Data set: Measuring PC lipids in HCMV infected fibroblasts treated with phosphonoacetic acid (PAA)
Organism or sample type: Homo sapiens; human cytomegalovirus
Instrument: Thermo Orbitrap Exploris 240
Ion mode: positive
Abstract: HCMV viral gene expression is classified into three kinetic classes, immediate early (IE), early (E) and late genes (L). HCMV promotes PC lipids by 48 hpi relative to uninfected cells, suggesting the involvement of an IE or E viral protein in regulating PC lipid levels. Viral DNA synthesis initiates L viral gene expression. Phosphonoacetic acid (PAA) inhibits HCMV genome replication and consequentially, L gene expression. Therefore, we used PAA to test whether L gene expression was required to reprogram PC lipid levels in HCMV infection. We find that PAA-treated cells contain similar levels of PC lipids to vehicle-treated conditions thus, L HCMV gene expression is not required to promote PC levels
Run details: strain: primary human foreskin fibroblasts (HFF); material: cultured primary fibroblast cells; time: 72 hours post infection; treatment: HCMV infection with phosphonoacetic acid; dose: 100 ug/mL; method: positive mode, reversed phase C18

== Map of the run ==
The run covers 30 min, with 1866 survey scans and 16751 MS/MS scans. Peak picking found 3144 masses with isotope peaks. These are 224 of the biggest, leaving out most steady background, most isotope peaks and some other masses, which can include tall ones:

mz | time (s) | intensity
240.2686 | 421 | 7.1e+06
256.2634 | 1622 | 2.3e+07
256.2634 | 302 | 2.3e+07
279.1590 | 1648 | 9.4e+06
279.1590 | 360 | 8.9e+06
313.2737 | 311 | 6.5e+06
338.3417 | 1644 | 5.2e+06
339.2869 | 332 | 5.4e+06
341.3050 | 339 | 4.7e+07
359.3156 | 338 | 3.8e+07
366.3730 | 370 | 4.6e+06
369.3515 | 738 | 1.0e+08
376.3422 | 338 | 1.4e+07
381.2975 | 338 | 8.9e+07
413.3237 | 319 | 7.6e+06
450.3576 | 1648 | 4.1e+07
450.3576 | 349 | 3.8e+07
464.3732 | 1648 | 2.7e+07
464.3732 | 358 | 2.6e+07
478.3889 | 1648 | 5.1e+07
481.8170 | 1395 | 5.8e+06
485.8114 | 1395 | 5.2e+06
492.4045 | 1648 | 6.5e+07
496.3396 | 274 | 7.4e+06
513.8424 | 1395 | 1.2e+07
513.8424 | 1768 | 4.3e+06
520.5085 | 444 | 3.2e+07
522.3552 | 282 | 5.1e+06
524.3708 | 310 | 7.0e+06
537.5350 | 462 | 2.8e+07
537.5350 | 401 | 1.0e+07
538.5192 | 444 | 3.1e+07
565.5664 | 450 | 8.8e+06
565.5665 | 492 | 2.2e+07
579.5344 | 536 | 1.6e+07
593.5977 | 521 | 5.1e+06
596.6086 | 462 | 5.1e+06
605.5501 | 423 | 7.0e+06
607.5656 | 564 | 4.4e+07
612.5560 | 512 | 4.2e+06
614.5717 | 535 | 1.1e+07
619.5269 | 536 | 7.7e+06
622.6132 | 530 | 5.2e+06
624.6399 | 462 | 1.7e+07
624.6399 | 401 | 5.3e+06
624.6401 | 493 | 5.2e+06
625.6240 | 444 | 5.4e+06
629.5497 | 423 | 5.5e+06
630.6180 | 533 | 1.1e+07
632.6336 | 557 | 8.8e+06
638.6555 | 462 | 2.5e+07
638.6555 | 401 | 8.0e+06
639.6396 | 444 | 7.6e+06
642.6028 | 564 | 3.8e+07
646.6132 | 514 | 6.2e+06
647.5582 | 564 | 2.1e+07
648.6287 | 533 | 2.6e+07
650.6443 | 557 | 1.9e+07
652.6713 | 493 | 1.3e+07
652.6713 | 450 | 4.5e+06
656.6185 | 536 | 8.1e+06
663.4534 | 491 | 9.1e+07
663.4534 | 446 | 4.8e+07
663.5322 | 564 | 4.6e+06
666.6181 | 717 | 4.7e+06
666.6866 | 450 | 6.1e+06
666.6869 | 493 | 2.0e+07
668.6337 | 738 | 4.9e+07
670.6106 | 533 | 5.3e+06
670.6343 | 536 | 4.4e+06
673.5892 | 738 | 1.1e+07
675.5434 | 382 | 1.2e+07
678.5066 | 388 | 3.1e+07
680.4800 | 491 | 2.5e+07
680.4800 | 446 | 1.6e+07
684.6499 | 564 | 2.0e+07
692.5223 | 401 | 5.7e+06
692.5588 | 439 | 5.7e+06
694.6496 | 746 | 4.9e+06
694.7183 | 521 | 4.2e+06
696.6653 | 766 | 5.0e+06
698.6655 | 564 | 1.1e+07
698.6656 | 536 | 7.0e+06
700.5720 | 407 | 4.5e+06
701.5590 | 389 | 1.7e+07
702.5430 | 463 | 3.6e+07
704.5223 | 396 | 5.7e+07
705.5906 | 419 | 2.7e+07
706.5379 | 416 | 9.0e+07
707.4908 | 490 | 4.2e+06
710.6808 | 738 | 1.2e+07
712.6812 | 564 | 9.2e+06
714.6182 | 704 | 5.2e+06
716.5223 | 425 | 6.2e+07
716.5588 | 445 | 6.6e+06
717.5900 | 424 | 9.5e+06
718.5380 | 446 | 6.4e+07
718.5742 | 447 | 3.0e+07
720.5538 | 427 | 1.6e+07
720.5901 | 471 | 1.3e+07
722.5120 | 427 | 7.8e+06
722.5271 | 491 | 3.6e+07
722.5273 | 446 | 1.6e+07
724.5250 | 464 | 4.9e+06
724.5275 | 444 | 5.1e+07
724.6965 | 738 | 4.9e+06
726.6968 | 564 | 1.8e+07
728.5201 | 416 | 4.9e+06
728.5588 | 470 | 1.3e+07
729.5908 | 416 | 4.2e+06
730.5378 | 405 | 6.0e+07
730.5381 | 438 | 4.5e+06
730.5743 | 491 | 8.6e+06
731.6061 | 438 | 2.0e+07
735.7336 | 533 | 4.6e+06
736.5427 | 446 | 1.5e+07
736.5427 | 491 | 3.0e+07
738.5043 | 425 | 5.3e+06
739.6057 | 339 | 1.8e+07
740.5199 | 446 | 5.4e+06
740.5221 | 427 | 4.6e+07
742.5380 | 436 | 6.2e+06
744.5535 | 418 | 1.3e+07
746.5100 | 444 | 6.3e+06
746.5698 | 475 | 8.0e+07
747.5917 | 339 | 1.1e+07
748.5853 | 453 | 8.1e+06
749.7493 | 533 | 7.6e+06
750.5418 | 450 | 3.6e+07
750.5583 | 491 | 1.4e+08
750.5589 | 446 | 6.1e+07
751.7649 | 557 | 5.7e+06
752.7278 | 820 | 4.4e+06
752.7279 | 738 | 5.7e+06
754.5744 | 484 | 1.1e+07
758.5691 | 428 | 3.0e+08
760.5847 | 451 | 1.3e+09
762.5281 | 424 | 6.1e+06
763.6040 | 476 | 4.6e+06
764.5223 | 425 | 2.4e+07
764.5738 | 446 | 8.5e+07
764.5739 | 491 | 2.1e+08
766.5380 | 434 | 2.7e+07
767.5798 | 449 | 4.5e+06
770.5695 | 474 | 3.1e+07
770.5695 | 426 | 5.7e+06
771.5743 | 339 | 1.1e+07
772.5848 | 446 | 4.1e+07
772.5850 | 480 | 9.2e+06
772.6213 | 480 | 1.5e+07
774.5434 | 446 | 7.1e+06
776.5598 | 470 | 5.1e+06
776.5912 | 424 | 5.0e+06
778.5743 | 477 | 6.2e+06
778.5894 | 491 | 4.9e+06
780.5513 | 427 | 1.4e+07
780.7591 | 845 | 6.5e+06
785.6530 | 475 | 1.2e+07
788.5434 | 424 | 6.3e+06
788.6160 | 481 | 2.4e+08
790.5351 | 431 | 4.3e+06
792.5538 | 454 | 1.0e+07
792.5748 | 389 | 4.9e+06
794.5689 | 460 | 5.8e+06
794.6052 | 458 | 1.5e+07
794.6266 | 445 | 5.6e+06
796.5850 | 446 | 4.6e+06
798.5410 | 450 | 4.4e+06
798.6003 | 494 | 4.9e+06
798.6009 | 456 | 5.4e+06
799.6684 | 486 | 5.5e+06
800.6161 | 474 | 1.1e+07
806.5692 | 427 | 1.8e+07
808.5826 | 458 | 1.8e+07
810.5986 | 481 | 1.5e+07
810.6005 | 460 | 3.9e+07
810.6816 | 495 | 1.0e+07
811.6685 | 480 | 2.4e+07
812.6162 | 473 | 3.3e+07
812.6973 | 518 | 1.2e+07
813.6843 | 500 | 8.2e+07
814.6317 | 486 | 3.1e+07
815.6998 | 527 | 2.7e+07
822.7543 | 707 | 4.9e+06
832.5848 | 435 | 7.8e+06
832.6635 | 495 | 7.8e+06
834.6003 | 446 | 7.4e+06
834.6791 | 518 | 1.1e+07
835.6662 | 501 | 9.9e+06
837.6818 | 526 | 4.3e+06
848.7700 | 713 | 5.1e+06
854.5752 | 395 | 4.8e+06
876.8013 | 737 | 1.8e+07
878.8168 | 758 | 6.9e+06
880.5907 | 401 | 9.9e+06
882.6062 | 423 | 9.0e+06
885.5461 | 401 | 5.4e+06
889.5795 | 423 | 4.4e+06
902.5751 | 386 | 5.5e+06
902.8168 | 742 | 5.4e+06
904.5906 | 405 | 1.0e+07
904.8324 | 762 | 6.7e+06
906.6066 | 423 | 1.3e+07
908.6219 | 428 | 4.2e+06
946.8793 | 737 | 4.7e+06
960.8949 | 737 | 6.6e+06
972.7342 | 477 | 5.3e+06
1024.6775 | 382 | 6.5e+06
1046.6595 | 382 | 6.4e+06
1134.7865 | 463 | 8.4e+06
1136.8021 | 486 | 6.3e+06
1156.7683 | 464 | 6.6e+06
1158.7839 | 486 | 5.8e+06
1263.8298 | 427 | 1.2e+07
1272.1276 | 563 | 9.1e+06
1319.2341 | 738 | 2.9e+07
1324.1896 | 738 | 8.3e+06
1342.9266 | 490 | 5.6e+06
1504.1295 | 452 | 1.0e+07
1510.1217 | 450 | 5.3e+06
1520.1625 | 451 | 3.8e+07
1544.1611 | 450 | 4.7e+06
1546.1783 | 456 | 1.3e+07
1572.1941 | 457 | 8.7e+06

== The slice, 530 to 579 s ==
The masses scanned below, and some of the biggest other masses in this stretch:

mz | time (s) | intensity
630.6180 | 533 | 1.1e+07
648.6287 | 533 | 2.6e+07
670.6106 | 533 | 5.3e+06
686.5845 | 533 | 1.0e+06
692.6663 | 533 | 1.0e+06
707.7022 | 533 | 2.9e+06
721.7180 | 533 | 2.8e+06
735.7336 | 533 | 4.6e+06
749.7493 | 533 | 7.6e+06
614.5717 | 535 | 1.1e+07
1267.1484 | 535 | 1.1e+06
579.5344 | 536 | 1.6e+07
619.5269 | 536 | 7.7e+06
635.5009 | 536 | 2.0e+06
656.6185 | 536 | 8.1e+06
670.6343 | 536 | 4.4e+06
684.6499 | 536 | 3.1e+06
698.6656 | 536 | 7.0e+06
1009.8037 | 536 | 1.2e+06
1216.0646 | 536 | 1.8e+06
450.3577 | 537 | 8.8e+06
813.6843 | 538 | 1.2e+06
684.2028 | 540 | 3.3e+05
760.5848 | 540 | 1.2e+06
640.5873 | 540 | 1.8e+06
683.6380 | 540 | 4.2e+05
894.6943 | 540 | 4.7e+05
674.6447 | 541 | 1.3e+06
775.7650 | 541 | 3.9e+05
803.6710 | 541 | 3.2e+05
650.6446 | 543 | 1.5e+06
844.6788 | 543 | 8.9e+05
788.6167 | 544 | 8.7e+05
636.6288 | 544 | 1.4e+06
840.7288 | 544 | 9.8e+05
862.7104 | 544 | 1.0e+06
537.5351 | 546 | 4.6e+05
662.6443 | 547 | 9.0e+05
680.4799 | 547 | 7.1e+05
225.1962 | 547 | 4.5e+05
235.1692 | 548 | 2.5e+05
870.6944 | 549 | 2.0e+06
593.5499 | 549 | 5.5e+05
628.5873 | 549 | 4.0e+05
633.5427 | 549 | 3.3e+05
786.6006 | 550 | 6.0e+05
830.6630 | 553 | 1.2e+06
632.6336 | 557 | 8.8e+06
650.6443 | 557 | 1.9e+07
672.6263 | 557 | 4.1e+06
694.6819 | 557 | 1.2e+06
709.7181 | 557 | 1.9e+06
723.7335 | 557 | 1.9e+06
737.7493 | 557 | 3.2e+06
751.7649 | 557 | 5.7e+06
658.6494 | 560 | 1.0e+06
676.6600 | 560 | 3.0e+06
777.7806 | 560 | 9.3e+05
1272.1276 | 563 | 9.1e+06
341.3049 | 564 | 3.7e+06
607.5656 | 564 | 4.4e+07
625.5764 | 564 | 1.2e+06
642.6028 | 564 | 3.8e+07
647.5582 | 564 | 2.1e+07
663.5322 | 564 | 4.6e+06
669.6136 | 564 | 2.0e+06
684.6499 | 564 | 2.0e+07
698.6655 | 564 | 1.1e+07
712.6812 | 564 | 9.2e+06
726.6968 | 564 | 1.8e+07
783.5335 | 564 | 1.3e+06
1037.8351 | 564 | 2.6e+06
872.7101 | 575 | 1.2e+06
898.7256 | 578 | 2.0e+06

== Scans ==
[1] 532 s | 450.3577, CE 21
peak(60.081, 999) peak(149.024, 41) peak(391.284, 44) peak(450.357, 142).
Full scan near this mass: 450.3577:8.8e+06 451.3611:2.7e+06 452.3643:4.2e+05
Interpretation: The ion is C27H48NO4+. (p = 0.97).
Annotated peaks: 450.357 precursor | 391.284 C24H39O4+ | 149.024 C8H5O3+ | 60.081 C3H10N+

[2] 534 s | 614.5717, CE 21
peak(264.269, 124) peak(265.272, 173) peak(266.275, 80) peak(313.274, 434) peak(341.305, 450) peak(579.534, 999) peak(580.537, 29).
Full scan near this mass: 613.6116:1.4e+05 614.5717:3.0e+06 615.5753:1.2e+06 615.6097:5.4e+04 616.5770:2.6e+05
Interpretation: Lipid: DG 16:0_18:0 (C37H72O5, [M+NH4]+).
Annotated peaks: 579.534 C37H71O4+ | 341.305 C21H41O3+ | 313.274 C19H37O3+ | 264.269 C18H34N+

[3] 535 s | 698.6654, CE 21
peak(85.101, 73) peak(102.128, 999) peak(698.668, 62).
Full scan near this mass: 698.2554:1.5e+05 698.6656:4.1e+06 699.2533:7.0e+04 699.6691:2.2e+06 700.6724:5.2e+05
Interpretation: Ion formula probably C43H88NO5+. (p = 0.73).
Annotated peaks: 698.668 precursor | 85.101 C6H13+

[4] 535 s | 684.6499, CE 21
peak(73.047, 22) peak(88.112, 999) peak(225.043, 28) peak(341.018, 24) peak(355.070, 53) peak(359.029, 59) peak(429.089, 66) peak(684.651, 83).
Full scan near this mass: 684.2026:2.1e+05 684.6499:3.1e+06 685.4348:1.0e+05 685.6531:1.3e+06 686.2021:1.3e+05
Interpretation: Ranked ion formulas (unconfirmed): C42H86NO5+, score 0.78.

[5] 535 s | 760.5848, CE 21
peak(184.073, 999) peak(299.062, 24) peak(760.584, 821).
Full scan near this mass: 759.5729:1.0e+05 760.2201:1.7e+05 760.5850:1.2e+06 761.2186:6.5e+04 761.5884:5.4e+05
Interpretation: [M+H]+ of PC 34:1, C42H82NO8P (rule-based lipid annotation).
Annotated peaks: 760.584 precursor | 184.073 C5H15NO4P+

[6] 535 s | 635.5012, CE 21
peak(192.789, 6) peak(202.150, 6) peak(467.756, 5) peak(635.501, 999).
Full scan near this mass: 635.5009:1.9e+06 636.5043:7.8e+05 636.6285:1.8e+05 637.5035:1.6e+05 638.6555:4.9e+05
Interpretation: Comes out with scan 2, and the two masses fit one molecule, C37H72O5, as [M+NH4]+ there and [M+K]+ here. That would make the ion C37H72KO5+.

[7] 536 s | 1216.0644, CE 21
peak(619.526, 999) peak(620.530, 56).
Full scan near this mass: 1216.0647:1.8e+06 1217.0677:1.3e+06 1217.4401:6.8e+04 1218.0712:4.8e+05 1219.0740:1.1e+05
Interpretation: Elutes with scan 2, and together they fit one molecule, C37H72O5, as [M+NH4]+ there and [2M+Na]+ here. The ion is then C74H144NaO10+.

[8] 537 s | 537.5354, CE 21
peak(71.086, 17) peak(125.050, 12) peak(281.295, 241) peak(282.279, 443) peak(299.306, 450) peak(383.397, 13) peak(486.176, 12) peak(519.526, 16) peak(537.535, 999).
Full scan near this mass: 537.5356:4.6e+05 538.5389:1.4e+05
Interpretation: The ion is C34H69N2O2+. (p = 1.00). Likely class: Fatty Acyls.
Annotated peaks: 537.535 precursor | 299.306 C18H39N2O+ | 282.279 C18H36NO+ | 281.295 C18H37N2+

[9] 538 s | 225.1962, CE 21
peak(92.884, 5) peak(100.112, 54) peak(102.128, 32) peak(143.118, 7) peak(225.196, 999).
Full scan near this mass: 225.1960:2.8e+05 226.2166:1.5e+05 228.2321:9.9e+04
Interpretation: C13H24N2O, seen as [M+H]+; assigned to Dicyclohexylurea, O=C(NC1CCCCC1)NC1CCCCC1. (p = 0.92). Likely class: Organic carbonic acids and derivatives.
Structure candidates for C13H24N2O [M+H]+, most likely first: Dicyclohexylurea, O=C(NC1CCCCC1)NC1CCCCC1 (0.92) | something else (0.08)
Annotated peaks: 225.196 precursor | 143.118 C7H15N2O+ from *NC(=O)NC1CCCCC1 | 102.128 C6H16N+ | 100.112 C6H14N+ from *NC1CCCCC1

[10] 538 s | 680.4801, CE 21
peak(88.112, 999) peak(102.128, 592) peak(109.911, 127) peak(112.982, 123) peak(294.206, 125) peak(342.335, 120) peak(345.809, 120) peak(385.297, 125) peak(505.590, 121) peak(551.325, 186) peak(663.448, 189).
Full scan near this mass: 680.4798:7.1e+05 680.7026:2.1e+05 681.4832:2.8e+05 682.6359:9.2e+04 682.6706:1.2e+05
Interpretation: The ion is C42H67NO4P+. This ion alone may not settle the call. (p = 0.93)

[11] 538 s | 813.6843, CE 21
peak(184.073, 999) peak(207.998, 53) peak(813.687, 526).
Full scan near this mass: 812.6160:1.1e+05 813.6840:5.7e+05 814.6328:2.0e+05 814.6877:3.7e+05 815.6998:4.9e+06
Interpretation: sphingomyelin; SM 42:2;O2; C47H93N2O6P; [M+H]+.
Annotated peaks: 813.687 precursor | 184.073 C5H15NO4P+

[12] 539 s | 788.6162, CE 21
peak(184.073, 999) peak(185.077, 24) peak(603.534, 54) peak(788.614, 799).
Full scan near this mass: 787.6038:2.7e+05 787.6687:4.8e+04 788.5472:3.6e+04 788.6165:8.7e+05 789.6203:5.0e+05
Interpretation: Lipid PC 36:1 (C44H86NO8P, [M+H]+); chains and positions are not fixed. (p = 0.92).
Annotated peaks: 788.614 precursor | 603.534 C39H71O4+ | 184.073 C5H15NO4P+

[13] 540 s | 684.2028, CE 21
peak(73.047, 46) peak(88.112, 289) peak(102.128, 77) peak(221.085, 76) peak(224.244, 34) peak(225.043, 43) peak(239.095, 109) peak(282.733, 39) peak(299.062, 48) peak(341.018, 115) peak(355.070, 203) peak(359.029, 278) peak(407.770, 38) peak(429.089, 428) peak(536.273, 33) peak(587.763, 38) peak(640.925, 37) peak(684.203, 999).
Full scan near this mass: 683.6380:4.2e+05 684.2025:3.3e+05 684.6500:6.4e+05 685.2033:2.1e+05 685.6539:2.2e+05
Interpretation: Likely siloxane background ion. This scan alone may not settle the call. (p = 0.93) The spectrum may be mixed.

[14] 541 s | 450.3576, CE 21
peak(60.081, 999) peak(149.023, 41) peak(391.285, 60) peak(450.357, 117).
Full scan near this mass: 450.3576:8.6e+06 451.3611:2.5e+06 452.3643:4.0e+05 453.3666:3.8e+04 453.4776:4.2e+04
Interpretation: The ion is C27H48NO4+. (p = 0.97).
Annotated peaks: 450.357 precursor | 391.285 C24H39O4+ | 149.023 C8H5O3+ | 60.081 C3H10N+

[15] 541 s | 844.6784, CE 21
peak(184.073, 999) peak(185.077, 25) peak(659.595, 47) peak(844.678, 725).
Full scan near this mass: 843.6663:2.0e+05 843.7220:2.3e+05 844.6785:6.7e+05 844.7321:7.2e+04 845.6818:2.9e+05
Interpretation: Ion C48H95NO8P+, likely [M+H]+ of C48H94NO8P; structure open. (p = 0.88). Likely class: Glycerophospholipids.
Annotated peaks: 844.678 precursor | 659.595 C43H79O4+ | 184.073 C5H15NO4P+

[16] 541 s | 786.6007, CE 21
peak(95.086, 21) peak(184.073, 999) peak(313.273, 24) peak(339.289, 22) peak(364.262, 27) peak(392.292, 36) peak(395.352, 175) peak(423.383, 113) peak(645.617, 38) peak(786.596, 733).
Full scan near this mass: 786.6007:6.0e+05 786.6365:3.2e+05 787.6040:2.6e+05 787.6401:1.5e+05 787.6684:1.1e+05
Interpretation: Fragments are those of a phosphatidylcholine. Mass fits PC 36:2, C44H84NO8P, as [M+H]+.
Annotated peaks: 786.596 precursor | 423.383 C27H51O3+ | 395.352 C25H47O3+ | 184.073 C5H15NO4P+

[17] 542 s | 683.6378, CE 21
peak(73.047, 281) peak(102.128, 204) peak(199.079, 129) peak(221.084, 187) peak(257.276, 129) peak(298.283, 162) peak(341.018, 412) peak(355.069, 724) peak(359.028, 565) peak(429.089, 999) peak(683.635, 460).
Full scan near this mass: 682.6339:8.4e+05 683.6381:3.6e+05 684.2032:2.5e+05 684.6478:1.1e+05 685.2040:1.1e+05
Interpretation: Likely siloxane background ion. (p = 0.95)

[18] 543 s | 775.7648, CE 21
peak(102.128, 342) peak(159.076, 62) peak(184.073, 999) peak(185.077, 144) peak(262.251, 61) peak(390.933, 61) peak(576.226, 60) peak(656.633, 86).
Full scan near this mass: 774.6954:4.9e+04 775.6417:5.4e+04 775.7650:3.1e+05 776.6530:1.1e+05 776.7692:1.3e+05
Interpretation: Not annotated.

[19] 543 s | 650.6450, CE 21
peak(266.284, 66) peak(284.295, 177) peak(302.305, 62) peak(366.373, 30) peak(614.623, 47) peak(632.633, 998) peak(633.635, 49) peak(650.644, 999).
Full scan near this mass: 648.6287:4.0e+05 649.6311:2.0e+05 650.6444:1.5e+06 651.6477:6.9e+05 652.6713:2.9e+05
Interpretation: Tentatively the lipid Cer 42:1;O2 (C42H83NO3, [M+H]+). (p = 0.67).
Annotated peaks: 650.644 precursor | 632.633 C42H82NO2+ | 614.623 C42H80NO+ | 302.305 C18H40NO2+ | 284.295 C18H38NO+ | 266.284 C18H36N+

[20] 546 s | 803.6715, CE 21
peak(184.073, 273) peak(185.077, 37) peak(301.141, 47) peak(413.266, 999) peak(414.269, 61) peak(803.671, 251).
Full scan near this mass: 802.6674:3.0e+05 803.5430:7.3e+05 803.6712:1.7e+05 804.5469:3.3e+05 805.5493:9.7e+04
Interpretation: Likely the lipid PC O-38:1 (C46H92NO7P, [M+H]+). What was isolated is the M+1 isotope of that ion. (p = 0.88) The spectrum may be mixed.

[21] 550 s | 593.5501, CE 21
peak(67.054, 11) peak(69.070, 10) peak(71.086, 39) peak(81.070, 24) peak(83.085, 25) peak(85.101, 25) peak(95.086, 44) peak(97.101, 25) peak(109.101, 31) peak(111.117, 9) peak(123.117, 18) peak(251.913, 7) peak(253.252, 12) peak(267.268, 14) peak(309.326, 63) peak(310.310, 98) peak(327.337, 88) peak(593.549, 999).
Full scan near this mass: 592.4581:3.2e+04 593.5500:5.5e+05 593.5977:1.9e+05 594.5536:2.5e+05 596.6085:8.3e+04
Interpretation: Ion formula probably C38H73O4+. (p = 0.61).
Annotated peaks: 593.549 precursor | 267.268 C18H35O+ | 253.252 C17H33O+ | 123.117 C9H15+ | 111.117 C8H15+ | 109.101 C8H13+ | 97.101 C7H13+ | 95.086 C7H11+ | 85.101 C6H13+ | 83.085 C6H11+ | 81.070 C6H9+ | 71.086 C5H11+ | 69.070 C5H9+ | 67.054 C5H7+

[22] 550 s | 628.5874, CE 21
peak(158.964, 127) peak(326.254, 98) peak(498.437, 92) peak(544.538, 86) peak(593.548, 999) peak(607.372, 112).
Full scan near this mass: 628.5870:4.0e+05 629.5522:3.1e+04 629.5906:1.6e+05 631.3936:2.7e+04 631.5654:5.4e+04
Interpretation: Ion formula probably C38H78NO5+.

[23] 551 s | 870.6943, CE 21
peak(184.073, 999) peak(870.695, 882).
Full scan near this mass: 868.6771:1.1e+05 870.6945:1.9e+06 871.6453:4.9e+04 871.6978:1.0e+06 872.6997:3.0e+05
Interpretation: Lipid PC 42:2 (C50H96NO8P, [M+H]+); chains and positions are not fixed. This scan alone may not settle the call. (p = 0.92).
Annotated peaks: 870.695 precursor | 184.073 C5H15NO4P+

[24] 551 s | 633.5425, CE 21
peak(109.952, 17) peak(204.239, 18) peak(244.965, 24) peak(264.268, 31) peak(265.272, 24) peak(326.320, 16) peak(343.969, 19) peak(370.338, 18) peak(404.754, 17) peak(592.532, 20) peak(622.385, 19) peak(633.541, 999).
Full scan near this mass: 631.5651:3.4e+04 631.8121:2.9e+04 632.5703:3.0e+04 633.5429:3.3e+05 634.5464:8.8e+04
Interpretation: Ion formula probably C38H74NaO5+. This ion alone may not settle the call.

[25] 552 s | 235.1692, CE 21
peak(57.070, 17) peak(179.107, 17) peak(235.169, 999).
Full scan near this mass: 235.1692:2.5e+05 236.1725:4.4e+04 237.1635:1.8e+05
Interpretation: [M+H]+ of C15H22O2, probably 3,5-Ditert-butyl-4-hydroxybenzaldehyde, CC(C)(C)c1cc(C=O)cc(C(C)(C)C)c1O. (p = 0.88).
Structure candidates for C15H22O2 [M+H]+, most likely first: 3,5-Ditert-butyl-4-hydroxybenzaldehyde, CC(C)(C)c1cc(C=O)cc(C(C)(C)C)c1O (0.88) | 3,5-Di-tert-butylsalicylaldehyde, CC(C)(C)c1cc(C=O)c(O)c(C(C)(C)C)c1 (0.06) | something else (0.06)
Annotated peaks: 235.169 precursor | 179.107 C11H15O2+ from *c1cc(C=O)cc(C(C)(C)C)c1O | 57.070 C4H9+ from *C(C)(C)C

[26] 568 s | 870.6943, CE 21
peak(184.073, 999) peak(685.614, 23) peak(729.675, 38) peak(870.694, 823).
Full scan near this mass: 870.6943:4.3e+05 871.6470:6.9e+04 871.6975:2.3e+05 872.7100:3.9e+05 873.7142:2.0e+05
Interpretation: Level 3: PC 42:2 | C50H96NO8P | [M+H]+. Only the total of carbons and double bonds is known.
Annotated peaks: 870.694 precursor | 184.073 C5H15NO4P+

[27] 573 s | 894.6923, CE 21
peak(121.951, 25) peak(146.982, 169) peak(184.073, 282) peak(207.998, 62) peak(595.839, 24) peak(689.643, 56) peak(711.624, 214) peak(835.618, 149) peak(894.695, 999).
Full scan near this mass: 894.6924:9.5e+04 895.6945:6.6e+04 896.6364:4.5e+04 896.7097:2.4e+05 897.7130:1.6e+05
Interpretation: Ion formula probably C50H98NNaO8P+. (p = 0.81). Likely class: Glycerophospholipids. This ion alone may not settle the call.
Annotated peaks: 894.695 precursor | 835.618 C47H89NaO8P+ | 207.998 C3H8NNaO6P+ | 146.982 C2H5NaO4P+

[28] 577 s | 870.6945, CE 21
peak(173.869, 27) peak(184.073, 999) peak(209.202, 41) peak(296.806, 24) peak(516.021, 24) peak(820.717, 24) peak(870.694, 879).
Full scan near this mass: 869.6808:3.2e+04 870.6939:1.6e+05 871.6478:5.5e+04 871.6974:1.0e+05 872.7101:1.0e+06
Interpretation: PC 42:2, C50H96NO8P, [M+H]+; phosphatidylcholine by its class-specific fragments.
Annotated peaks: 870.694 precursor | 184.073 C5H15NO4P+

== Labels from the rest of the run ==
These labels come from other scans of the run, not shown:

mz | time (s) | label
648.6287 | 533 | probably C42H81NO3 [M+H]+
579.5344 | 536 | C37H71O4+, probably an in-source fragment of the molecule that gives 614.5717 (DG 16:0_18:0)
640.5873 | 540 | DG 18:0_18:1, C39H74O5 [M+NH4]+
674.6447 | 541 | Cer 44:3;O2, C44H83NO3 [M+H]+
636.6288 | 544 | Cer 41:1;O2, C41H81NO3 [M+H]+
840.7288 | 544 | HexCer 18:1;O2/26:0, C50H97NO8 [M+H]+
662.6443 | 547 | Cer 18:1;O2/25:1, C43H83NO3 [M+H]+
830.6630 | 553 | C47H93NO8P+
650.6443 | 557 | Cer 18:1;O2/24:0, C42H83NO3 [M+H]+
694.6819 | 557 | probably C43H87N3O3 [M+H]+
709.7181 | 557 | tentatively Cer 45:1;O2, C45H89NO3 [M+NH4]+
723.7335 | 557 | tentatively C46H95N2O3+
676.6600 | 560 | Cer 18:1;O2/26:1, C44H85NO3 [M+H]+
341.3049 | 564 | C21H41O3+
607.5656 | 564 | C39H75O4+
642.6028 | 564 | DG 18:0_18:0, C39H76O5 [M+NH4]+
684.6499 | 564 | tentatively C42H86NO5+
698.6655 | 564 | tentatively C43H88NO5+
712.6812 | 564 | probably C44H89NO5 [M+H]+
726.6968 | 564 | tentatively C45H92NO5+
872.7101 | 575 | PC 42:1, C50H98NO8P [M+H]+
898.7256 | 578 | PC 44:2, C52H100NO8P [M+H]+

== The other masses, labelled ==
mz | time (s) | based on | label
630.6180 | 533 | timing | probably [M+H-H2O]+ of the molecule that gives 648.6287 (C42H81NO3)
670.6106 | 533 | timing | probably [M+Na]+ of the molecule that gives 648.6287 (C42H81NO3)
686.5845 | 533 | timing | probably [M+K]+ of the molecule that gives 648.6287 (C42H81NO3)
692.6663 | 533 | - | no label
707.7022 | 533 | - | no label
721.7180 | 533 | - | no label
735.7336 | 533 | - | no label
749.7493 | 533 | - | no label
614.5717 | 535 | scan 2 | DG 16:0_18:0, C37H72O5 [M+NH4]+
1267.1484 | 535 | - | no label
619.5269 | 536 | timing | probably [M+Na]+ of the molecule that gives 614.5717 (DG 16:0_18:0)
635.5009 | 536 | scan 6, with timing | probably [M+K]+ of the molecule that gives 614.5717 (DG 16:0_18:0)
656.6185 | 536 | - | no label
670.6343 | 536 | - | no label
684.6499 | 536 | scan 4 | no label
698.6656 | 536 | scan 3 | tentatively C43H88NO5+
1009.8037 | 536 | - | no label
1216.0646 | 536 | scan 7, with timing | probably [2M+Na]+ of the molecule that gives 614.5717 (DG 16:0_18:0)
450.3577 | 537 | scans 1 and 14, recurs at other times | C27H48NO4+ (perhaps background, or a peak's tail)
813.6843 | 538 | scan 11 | SM 42:2;O2, C47H93N2O6P [M+H]+
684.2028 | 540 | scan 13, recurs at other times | probably a siloxane background ion (perhaps background, or a peak's tail)
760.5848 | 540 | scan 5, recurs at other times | PC 34:1, C42H82NO8P [M+H]+ (perhaps background, or a peak's tail)
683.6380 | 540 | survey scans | probably an isotope peak of 682.6342
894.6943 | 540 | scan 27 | tentatively C50H98NNaO8P+
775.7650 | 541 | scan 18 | no label
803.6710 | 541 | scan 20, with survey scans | probably an isotope peak of 802.6674
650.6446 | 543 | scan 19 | tentatively Cer 42:1;O2, C42H83NO3 [M+H]+
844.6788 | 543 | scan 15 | probably C48H94NO8P [M+H]+
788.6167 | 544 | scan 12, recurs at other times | PC 36:1, C44H86NO8P [M+H]+ (perhaps background, or a peak's tail)
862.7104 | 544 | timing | probably [M+Na]+ of the molecule that gives 840.7288 (HexCer 18:1;O2/26:0)
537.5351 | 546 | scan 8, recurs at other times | C34H69N2O2+ (perhaps background, or a peak's tail)
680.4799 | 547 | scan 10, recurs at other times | probably C42H67NO4P+ (perhaps background, or a peak's tail)
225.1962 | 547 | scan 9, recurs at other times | Dicyclohexylurea, C13H24N2O [M+H]+, usually a lab contaminant (perhaps background, or a peak's tail)
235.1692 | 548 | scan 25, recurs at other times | likely 3,5-Ditert-butyl-4-hydroxybenzaldehyde, C15H22O2 [M+H]+, usually a lab contaminant (perhaps background, or a peak's tail)
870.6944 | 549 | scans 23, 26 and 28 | likely PC 42:2, C50H96NO8P [M+H]+
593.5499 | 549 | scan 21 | tentatively C38H73O4+
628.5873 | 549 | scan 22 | tentatively C38H78NO5+
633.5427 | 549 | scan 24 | tentatively C38H74NaO5+
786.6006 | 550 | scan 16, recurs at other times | PC 36:2, C44H84NO8P [M+H]+ (perhaps background, or a peak's tail)
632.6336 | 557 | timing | probably [M+H-H2O]+ of the molecule that gives 650.6443 (Cer 18:1;O2/24:0)
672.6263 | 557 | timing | probably [M+Na]+ of the molecule that gives 650.6443 (Cer 18:1;O2/24:0)
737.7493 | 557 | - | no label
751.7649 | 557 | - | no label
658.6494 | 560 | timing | probably [M+H-H2O]+ of the molecule that gives 676.6600 (Cer 18:1;O2/26:1)
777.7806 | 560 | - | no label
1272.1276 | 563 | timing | probably [2M+Na]+ of the molecule that gives 642.6028 (DG 18:0_18:0)
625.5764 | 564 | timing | probably [M+H]+ of the molecule that gives 642.6028 (DG 18:0_18:0)
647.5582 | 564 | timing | probably [M+Na]+ of the molecule that gives 642.6028 (DG 18:0_18:0)
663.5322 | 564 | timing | probably [M+K]+ of the molecule that gives 642.6028 (DG 18:0_18:0)
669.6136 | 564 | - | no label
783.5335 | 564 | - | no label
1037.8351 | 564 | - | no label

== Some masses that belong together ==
- At 533 s, 4 masses probably come from one molecule, C42H81NO3: 648.6287 [M+H]+, 670.6106 [M+Na]+, 686.5845 [M+K]+ and 630.6180 [M+H-H2O]+.
- At 535 s, 5 masses probably come from one molecule, DG 16:0_18:0 (C37H72O5): 614.5717 [M+NH4]+, 619.5269 [M+Na]+, 635.5009 [M+K]+, 1216.0646 [2M+Na]+ and 579.5344 fragment.
- At 544 s, 2 masses probably come from one molecule, HexCer 18:1;O2/26:0 (C50H97NO8): 840.7288 [M+H]+ and 862.7104 [M+Na]+.
- At 557 s, 3 masses probably come from one molecule, Cer 18:1;O2/24:0 (C42H83NO3): 650.6443 [M+H]+, 672.6263 [M+Na]+ and 632.6336 [M+H-H2O]+.
- At 560 s, 2 masses probably come from one molecule, Cer 18:1;O2/26:1 (C44H85NO3): 676.6600 [M+H]+ and 658.6494 [M+H-H2O]+.
- At 564 s, 5 masses probably come from one molecule, DG 18:0_18:0 (C39H76O5): 642.6028 [M+NH4]+, 625.5764 [M+H]+, 647.5582 [M+Na]+, 663.5322 [M+K]+ and 1272.1276 [2M+Na]+.